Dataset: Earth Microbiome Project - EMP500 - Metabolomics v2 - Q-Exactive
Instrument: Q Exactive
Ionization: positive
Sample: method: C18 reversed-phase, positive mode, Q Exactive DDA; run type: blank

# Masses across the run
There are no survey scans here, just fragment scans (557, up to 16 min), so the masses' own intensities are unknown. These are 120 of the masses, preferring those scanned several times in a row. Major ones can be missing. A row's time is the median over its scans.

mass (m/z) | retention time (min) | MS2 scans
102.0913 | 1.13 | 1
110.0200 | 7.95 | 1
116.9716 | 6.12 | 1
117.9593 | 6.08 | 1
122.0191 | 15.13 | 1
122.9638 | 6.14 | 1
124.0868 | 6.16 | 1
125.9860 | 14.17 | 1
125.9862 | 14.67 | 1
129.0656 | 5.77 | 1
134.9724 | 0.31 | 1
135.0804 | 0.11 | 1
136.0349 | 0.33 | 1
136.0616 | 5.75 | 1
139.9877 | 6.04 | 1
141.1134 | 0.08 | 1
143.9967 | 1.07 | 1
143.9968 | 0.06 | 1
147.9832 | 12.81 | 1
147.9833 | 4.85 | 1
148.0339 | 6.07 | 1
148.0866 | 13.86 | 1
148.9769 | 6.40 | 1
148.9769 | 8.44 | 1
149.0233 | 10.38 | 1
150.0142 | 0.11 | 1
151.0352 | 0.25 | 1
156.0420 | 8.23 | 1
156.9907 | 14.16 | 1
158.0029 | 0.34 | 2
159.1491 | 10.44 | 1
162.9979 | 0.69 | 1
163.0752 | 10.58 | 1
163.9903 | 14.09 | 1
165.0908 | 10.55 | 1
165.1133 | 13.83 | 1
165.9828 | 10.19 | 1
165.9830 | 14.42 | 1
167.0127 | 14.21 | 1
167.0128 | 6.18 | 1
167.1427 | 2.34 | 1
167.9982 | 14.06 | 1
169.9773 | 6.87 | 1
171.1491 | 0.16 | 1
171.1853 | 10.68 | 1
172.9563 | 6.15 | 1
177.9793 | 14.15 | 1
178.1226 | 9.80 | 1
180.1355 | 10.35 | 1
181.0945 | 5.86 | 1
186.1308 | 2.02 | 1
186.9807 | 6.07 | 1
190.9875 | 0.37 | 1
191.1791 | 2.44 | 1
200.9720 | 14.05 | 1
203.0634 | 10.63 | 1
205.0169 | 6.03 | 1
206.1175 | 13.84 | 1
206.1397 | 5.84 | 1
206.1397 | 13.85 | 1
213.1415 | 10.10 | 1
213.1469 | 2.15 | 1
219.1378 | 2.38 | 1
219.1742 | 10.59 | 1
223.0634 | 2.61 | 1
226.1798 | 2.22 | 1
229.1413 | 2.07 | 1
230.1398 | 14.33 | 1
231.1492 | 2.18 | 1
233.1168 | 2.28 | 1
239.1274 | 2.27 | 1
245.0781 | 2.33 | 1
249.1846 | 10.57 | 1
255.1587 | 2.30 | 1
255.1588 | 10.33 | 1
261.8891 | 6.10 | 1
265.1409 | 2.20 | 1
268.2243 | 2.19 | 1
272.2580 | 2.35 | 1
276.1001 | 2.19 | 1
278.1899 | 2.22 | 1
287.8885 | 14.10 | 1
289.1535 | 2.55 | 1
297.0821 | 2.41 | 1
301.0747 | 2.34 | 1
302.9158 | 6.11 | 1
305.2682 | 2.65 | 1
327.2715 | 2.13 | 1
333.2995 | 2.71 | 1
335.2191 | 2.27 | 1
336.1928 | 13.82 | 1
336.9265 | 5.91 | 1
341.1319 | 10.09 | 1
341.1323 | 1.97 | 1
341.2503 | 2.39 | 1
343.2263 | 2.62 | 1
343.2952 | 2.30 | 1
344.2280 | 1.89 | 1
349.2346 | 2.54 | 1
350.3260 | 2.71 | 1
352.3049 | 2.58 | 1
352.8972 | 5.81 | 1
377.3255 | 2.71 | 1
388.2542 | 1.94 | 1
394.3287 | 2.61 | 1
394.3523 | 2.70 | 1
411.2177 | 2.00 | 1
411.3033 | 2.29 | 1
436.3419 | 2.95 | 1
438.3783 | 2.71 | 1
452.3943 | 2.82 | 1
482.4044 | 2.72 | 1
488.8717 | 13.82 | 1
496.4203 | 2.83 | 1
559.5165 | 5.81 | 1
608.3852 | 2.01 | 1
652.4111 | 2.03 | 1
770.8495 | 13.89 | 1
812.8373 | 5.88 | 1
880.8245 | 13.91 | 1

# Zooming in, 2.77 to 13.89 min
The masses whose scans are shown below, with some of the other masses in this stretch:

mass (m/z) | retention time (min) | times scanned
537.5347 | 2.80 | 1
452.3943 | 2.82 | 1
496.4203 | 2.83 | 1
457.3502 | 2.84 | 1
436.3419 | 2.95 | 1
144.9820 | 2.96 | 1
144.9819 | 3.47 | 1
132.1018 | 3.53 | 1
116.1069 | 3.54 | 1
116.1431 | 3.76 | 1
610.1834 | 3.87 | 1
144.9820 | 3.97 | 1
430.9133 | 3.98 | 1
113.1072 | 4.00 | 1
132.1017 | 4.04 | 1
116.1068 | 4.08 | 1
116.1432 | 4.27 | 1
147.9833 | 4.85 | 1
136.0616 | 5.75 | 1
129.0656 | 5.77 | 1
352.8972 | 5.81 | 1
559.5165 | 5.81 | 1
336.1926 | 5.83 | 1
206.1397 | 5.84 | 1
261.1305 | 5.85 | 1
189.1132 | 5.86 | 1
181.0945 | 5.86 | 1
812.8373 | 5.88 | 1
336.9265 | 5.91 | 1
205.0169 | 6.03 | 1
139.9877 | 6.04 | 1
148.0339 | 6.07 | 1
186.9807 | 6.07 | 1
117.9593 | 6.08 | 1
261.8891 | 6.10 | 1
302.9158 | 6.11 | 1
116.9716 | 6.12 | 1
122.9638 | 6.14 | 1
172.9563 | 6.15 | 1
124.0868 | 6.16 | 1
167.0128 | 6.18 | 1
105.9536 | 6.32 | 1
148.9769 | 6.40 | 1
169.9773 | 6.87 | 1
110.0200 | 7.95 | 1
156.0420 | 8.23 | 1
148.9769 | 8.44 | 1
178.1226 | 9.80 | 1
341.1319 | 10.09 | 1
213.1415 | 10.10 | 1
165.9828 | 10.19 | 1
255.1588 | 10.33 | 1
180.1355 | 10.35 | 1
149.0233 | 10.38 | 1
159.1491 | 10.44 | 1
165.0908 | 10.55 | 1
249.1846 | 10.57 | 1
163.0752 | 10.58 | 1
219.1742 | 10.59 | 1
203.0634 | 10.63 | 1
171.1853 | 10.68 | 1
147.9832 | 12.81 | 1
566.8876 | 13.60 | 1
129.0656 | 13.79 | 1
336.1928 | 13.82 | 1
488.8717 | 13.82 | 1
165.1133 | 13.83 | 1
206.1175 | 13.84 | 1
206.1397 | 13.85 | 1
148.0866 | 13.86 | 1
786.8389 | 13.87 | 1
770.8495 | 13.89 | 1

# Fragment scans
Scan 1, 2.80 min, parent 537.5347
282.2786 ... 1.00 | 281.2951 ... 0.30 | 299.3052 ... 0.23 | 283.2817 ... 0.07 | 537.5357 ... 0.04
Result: Tentatively N-[2-(hexadecanoylamino)ethyl]hexadecanamide, CCCCCCCCCCCCCCCC(=O)NCCNC(=O)CCCCCCCCCCCCCCC or a related isomer (C34H68N2O2, [M+H]+). Estimated probability 0.68.
Annotated peaks: m/z 537.5357 C34H69N2O2+ (precursor) | m/z 299.3052 C18H39N2O+ | m/z 282.2786 C18H36NO+ | m/z 281.2951 C18H37N2+

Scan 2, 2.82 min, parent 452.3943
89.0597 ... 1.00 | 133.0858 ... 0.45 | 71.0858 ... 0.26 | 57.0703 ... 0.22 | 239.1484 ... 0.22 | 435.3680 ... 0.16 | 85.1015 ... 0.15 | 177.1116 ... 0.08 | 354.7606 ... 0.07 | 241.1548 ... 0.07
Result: Tentatively CCCCCCCCCCCCCCOCCOCCOCCOCCOCCO or a related isomer (C24H50O6, [M+NH4]+). Estimated probability 0.54.
Annotated peaks: m/z 435.3680 C24H51O6+ (NH3 lost) | m/z 239.1484 C10H23O6+ | m/z 85.1015 C6H13+ | m/z 71.0858 C5H11+ | m/z 57.0703 C4H9+

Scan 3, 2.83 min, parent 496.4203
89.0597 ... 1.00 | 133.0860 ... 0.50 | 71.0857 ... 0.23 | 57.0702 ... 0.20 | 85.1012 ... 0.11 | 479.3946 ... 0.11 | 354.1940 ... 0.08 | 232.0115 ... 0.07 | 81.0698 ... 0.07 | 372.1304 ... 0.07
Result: Tentatively 3,6,9,12,15,18-Hexaoxadotriacontan-1-ol, CCCCCCCCCCCCCCOCCOCCOCCOCCOCCOCCO or a related isomer (C26H54O7, [M+NH4]+). Estimated probability 0.55.
Annotated peaks: m/z 479.3946 C26H55O7+ (NH3 lost) | m/z 85.1012 C6H13+ | m/z 81.0698 C6H9+ | m/z 71.0857 C5H11+ | m/z 57.0702 C4H9+

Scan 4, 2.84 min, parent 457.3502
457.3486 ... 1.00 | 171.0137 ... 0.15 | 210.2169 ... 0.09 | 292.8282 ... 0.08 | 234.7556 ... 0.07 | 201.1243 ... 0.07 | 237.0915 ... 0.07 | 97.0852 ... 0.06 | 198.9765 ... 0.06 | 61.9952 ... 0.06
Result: Appears at about the same time as scan 2, and together they fit one molecule, C24H50O6, as [M+NH4]+ there and [M+Na]+ here. So this ion is probably C24H50NaO6+.

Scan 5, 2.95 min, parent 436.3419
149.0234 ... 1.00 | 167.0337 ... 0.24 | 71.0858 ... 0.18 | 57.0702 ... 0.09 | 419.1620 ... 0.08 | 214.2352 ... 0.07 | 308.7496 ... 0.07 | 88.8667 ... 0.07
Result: C26H46NO4+; most likely C26H42O4 as [M+NH4]+. No structure assigned. Estimated probability 0.92.
Ranked candidates for C26H42O4 [M+NH4]+: Dinonyl phthalate, CCCCCCCCCOC(=O)c1ccccc1C(=O)OCCCCCCCCC, p=0.11 | Octyl decyl phthalate, CCCCCCCCCCOC(=O)c1ccccc1C(=O)OCCCCCCCC, p=0.05 | 1-O-heptyl 2-O-undecyl benzene-1,2-dicarboxylate, CCCCCCCCCCCOC(=O)c1ccccc1C(=O)OCCCCCCC, p=0.04 | bis(2-ethylheptyl) benzene-1,2-dicarboxylate, CCCCCC(CC)COC(=O)c1ccccc1C(=O)OCC(CC)CCCCC, p=0.03 | not listed, p=0.77
Annotated peaks: m/z 167.0337 C8H7O4+ | m/z 149.0234 C8H5O3+ | m/z 71.0858 C5H11+ | m/z 57.0702 C4H9+

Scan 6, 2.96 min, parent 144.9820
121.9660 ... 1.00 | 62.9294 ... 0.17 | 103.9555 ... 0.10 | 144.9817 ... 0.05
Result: Likely inorganic or metal-containing ion. This scan alone may not settle the call. Estimated probability 0.77.

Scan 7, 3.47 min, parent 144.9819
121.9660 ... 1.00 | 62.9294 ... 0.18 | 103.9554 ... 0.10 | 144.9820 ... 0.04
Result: Likely inorganic or metal-containing ion. Estimated probability 0.80.

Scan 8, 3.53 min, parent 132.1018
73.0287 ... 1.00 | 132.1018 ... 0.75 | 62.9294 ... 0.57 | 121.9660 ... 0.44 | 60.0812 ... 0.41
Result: C6H14NO2+; most likely C6H14NO2 as [M]+. No structure assigned. Estimated probability 0.80.
Ranked candidates: 2-formyloxyethyl(trimethyl)azanium, C[N+](C)(C)CCOC=O as [M]+, p=0.28 | Beta-alanine betaine, C[N+](C)(C)CCC(=O)[O-] as [M+H]+, p=0.11 | not listed, p=0.61
Annotated peaks: m/z 132.1018 C6H14NO2+ (precursor) | m/z 73.0287 C3H5O2+ (C3H9N lost) | m/z 60.0812 C3H10N+ (C3H4O2 lost)

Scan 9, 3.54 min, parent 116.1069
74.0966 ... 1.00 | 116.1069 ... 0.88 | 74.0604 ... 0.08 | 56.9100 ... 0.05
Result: Ion formula C6H14NO+; adduct and structure open. Estimated probability 1.00. Class: Carboxylic acids and derivatives.
Annotated peaks: m/z 116.1069 C6H14NO+ (precursor) | m/z 74.0966 C4H12N+ (C2H2O lost) | m/z 74.0604 C3H8NO+ (C3H6 lost)

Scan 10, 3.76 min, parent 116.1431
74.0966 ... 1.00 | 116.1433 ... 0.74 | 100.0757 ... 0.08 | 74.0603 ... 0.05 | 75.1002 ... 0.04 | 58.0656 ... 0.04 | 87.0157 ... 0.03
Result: C7H18N+; most likely C7H17N as [M+H]+. No structure assigned. Estimated probability 0.95.
Annotated peaks: m/z 116.1433 C7H18N+ (precursor) | m/z 74.0966 C4H12N+ (C3H6 lost) | m/z 58.0656 C3H8N+ (C4H10 lost)

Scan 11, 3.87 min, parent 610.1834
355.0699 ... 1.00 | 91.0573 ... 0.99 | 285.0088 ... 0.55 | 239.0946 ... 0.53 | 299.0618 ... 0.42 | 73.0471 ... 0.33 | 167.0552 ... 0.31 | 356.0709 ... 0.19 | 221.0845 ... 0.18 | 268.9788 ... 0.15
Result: Likely siloxane background ion. Estimated probability 0.95.

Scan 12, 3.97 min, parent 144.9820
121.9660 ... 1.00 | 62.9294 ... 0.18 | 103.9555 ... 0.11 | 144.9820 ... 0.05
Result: Likely inorganic or metal-containing ion. Estimated probability 0.80.

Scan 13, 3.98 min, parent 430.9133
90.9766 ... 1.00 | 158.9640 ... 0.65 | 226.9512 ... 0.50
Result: Likely salt cluster ion. Estimated probability 0.84.

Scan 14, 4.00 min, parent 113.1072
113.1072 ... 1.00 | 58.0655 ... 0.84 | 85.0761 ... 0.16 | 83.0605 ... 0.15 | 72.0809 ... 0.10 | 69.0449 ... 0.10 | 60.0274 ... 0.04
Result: C6H13N2+; most likely C6H12N2 as [M+H]+. No structure assigned. Estimated probability 0.81. Class: Organonitrogen compounds.
Ranked candidates for C6H13N2 [M]+: cyanomethyl-ethyl-dimethylazanium, CC[N+](C)(C)CC#N, p=0.15 | not listed, p=0.85
Annotated peaks: m/z 113.1072 C6H13N2+ (precursor) | m/z 85.0761 C4H9N2+ (C2H4 lost) | m/z 83.0605 C4H7N2+ (C2H6 lost) | m/z 72.0809 C4H10N+ (C2H3N lost) | m/z 69.0449 C3H5N2+ (C3H8 lost) | m/z 58.0655 C3H8N+ (C3H5N lost)

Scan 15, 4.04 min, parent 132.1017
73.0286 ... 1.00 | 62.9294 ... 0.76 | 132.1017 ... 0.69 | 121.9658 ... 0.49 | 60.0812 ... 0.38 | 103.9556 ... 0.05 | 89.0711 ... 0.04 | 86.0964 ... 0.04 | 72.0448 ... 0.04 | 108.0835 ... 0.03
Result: C6H14NO2+; most likely C6H14NO2 as [M]+. No structure assigned. Estimated probability 0.80. Class: Organonitrogen compounds.
Ranked candidates: 2-formyloxyethyl(trimethyl)azanium, C[N+](C)(C)CCOC=O as [M]+, p=0.28 | Beta-alanine betaine, C[N+](C)(C)CCC(=O)[O-] as [M+H]+, p=0.11 | not listed, p=0.61
Annotated peaks: m/z 132.1017 C6H14NO2+ (precursor) | m/z 73.0286 C3H5O2+ (C3H9N lost) | m/z 60.0812 C3H10N+ (C3H4O2 lost)

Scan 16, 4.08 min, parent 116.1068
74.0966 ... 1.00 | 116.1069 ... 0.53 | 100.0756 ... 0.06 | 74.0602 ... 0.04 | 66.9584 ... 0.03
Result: Ion formula C6H14NO+; adduct and structure open. Estimated probability 1.00.
Annotated peaks: m/z 116.1069 C6H14NO+ (precursor) | m/z 100.0756 C5H10NO+ (CH4 lost) | m/z 74.0966 C4H12N+ (C2H2O lost)

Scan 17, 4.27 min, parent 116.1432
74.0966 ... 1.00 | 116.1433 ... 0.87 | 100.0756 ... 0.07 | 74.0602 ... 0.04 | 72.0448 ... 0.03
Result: C7H18N+; most likely C7H17N as [M+H]+. No structure assigned. Estimated probability 0.96.
Annotated peaks: m/z 116.1433 C7H18N+ (precursor) | m/z 74.0966 C4H12N+ (C3H6 lost)

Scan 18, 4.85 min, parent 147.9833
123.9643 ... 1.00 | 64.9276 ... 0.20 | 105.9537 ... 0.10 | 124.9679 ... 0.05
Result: Likely inorganic or metal-containing ion. Estimated probability 0.80.

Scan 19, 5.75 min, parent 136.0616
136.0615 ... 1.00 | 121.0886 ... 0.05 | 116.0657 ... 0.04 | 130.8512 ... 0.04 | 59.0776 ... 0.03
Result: Best ion formula, uncertain: C5H6N5+.

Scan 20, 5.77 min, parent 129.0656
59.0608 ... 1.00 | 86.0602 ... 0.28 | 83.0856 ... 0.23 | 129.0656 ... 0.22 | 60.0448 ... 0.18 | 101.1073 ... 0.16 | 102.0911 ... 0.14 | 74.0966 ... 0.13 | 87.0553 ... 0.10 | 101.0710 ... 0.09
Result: Ion formula C5H9N2O2+; adduct and structure open. Estimated probability 1.00.
Annotated peaks: m/z 129.0656 C5H9N2O2+ (precursor) | m/z 101.0710 C4H9N2O+ (CO lost) | m/z 87.0553 C3H7N2O+ (C2H2O lost) | m/z 86.0602 C4H8NO+ (HNCO lost) | m/z 60.0448 C2H6NO+ (C3H3NO lost) | m/z 59.0608 C2H7N2+ (C3H2O2 lost)

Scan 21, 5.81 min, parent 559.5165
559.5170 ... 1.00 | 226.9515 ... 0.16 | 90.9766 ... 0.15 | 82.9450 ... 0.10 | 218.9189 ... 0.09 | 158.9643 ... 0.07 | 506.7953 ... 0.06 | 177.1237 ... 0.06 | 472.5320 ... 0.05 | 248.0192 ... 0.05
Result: Best ion formula, uncertain: C34H68N2NaO2+. Another ion of the same compound would help confirm this.

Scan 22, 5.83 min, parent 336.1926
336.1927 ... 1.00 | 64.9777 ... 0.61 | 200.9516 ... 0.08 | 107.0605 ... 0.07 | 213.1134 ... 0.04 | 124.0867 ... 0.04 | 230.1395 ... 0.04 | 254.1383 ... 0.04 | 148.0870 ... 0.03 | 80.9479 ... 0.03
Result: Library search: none. No formula scored well. By mass alone: 124.0867 C6H10N3+, 107.0605 C6H7N2+.

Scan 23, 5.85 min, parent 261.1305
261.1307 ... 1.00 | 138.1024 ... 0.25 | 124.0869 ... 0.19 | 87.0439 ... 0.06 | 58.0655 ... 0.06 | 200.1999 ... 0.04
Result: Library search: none. Candidate ion formulas, none certain: C8H17N6O4+ 0.31. By mass alone: 138.1024 C7H12N3+, 124.0869 C6H10N3+, 58.0655 C3H8N+.

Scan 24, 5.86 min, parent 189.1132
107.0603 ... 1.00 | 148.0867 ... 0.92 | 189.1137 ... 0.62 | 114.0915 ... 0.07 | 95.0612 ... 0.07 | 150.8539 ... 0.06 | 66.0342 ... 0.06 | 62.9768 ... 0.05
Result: Ion formula C10H13N4+; adduct and structure open. Estimated probability 0.99.
Annotated peaks: m/z 189.1137 C10H13N4+ (precursor) | m/z 148.0867 C8H10N3+ (C2H3N lost) | m/z 107.0603 C6H7N2+ (C4H6N2 lost) | m/z 95.0612 C5H7N2+ (C5H6N2 lost) | m/z 66.0342 C4H4N+

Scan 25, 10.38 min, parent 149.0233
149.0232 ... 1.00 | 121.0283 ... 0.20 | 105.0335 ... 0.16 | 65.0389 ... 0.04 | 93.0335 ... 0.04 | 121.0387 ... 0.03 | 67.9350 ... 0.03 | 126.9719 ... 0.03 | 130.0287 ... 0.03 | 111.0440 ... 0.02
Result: Ion formula C8H5O3+; adduct and structure open. Estimated probability 1.00.
Annotated peaks: m/z 149.0232 C8H5O3+ (precursor) | m/z 121.0283 C7H5O2+ (CO lost) | m/z 105.0335 C7H5O+ (CO2 lost) | m/z 93.0335 C6H5O+ (C2O2 lost) | m/z 65.0389 C5H5+ (C3O3 lost)

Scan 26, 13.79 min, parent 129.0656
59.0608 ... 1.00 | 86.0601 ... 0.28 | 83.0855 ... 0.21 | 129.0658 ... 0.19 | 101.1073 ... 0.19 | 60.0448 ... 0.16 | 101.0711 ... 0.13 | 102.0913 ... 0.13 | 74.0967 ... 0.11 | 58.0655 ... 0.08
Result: Ion formula C5H9N2O2+; adduct and structure open. Estimated probability 1.00.
Annotated peaks: m/z 129.0658 C5H9N2O2+ (precursor) | m/z 101.0711 C4H9N2O+ (CO lost) | m/z 86.0601 C4H8NO+ (HNCO lost) | m/z 60.0448 C2H6NO+ (C3H3NO lost) | m/z 59.0608 C2H7N2+ (C3H2O2 lost) | m/z 58.0655 C3H8N+ (C2HNO2 lost)

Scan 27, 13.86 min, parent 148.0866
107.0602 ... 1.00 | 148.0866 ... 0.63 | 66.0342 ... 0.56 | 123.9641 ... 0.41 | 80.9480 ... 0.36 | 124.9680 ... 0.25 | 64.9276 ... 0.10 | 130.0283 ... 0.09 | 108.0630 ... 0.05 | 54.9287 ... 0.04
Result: Ion formula C8H10N3+; adduct and structure open. Estimated probability 1.00.
Annotated peaks: m/z 148.0866 C8H10N3+ (precursor) | m/z 107.0602 C6H7N2+ (C2H3N lost) | m/z 66.0342 C4H4N+ (C4H6N2 lost)

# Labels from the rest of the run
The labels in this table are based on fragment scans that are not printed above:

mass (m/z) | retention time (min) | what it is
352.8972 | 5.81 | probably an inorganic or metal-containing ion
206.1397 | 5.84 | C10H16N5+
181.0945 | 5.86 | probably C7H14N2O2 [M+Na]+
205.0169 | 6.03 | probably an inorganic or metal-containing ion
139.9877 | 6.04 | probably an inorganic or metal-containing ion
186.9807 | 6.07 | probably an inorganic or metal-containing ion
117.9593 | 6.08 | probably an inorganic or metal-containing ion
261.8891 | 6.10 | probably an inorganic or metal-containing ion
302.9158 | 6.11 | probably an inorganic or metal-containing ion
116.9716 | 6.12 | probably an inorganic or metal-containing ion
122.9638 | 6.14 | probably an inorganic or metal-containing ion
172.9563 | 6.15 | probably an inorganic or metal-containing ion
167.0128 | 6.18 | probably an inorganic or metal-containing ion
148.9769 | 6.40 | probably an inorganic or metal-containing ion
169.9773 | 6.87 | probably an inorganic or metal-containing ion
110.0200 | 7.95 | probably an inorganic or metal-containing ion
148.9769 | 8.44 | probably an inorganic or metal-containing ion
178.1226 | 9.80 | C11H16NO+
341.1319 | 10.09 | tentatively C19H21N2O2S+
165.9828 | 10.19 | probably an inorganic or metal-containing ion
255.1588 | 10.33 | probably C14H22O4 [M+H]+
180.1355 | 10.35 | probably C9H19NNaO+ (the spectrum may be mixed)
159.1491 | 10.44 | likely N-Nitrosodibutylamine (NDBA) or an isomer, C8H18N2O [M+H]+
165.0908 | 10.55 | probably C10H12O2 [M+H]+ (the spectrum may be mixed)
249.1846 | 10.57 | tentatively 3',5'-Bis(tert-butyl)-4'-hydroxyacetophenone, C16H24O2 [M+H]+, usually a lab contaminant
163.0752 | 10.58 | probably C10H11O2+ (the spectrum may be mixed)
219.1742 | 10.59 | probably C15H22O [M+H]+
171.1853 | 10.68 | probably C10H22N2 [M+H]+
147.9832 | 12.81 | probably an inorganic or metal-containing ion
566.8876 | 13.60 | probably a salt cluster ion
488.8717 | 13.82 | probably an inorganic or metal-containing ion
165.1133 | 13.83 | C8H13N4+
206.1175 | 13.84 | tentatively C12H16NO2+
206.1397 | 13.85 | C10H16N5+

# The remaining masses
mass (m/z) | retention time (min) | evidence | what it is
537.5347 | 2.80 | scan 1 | tentatively N-[2-(hexadecanoylamino)ethyl]hexadecanamide or an isomer, C34H68N2O2 [M+H]+, usually a lab contaminant
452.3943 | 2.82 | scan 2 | tentatively CCCCCCCCCCCCCCOCCOCCOCCOCCOCCO or an isomer, C24H50O6 [M+NH4]+, usually a lab contaminant
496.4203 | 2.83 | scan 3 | tentatively 3,6,9,12,15,18-Hexaoxadotriacontan-1-ol or an isomer, C26H54O7 [M+NH4]+, usually a lab contaminant
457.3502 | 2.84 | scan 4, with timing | probably [M+Na]+ of the molecule that gives 452.3943 (tentatively CCCCCCCCCCCCCCOCCOCCOCCOCCOCCO or an isomer), usually a lab contaminant
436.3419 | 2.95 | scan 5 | probably C26H42O4 [M+NH4]+
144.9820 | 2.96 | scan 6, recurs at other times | probably an inorganic or metal-containing ion (perhaps background, or a peak's tail)
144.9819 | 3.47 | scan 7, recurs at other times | probably an inorganic or metal-containing ion (perhaps background, or a peak's tail)
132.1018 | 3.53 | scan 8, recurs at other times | probably C6H14NO2 [M]+ (perhaps background, or a peak's tail)
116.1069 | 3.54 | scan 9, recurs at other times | C6H14NO+ (perhaps background, or a peak's tail)
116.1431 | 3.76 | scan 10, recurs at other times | probably C7H17N [M+H]+ (perhaps background, or a peak's tail)
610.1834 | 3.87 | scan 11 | probably a siloxane background ion
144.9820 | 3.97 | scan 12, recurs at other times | probably an inorganic or metal-containing ion (perhaps background, or a peak's tail)
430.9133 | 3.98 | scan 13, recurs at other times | probably a salt cluster ion (perhaps background, or a peak's tail)
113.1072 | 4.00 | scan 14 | probably C6H12N2 [M+H]+
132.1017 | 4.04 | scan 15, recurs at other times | probably C6H14NO2 [M]+ (perhaps background, or a peak's tail)
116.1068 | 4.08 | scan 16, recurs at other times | C6H14NO+ (perhaps background, or a peak's tail)
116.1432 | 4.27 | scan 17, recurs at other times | probably C7H17N [M+H]+ (perhaps background, or a peak's tail)
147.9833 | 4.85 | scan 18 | probably an inorganic or metal-containing ion
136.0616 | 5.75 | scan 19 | tentatively C5H6N5+
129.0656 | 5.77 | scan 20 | C5H9N2O2+
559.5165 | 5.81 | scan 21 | tentatively C34H68N2NaO2+
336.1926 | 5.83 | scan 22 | unassigned
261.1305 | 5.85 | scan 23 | unassigned
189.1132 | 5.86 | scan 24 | C10H13N4+
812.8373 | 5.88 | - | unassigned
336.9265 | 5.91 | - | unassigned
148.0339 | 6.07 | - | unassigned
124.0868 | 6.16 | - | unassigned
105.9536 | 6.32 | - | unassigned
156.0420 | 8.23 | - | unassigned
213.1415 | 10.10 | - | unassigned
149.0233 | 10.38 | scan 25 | C8H5O3+
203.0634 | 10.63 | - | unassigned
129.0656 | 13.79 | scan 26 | C5H9N2O2+
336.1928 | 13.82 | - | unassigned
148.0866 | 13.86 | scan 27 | C8H10N3+
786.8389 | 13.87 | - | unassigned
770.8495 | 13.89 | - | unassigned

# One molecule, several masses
- At 2.82 min, 2 masses probably come from one molecule, tentatively CCCCCCCCCCCCCCOCCOCCOCCOCCOCCO or an isomer (C24H50O6), usually a lab contaminant: 452.3943 [M+NH4]+ and 457.3502 [M+Na]+.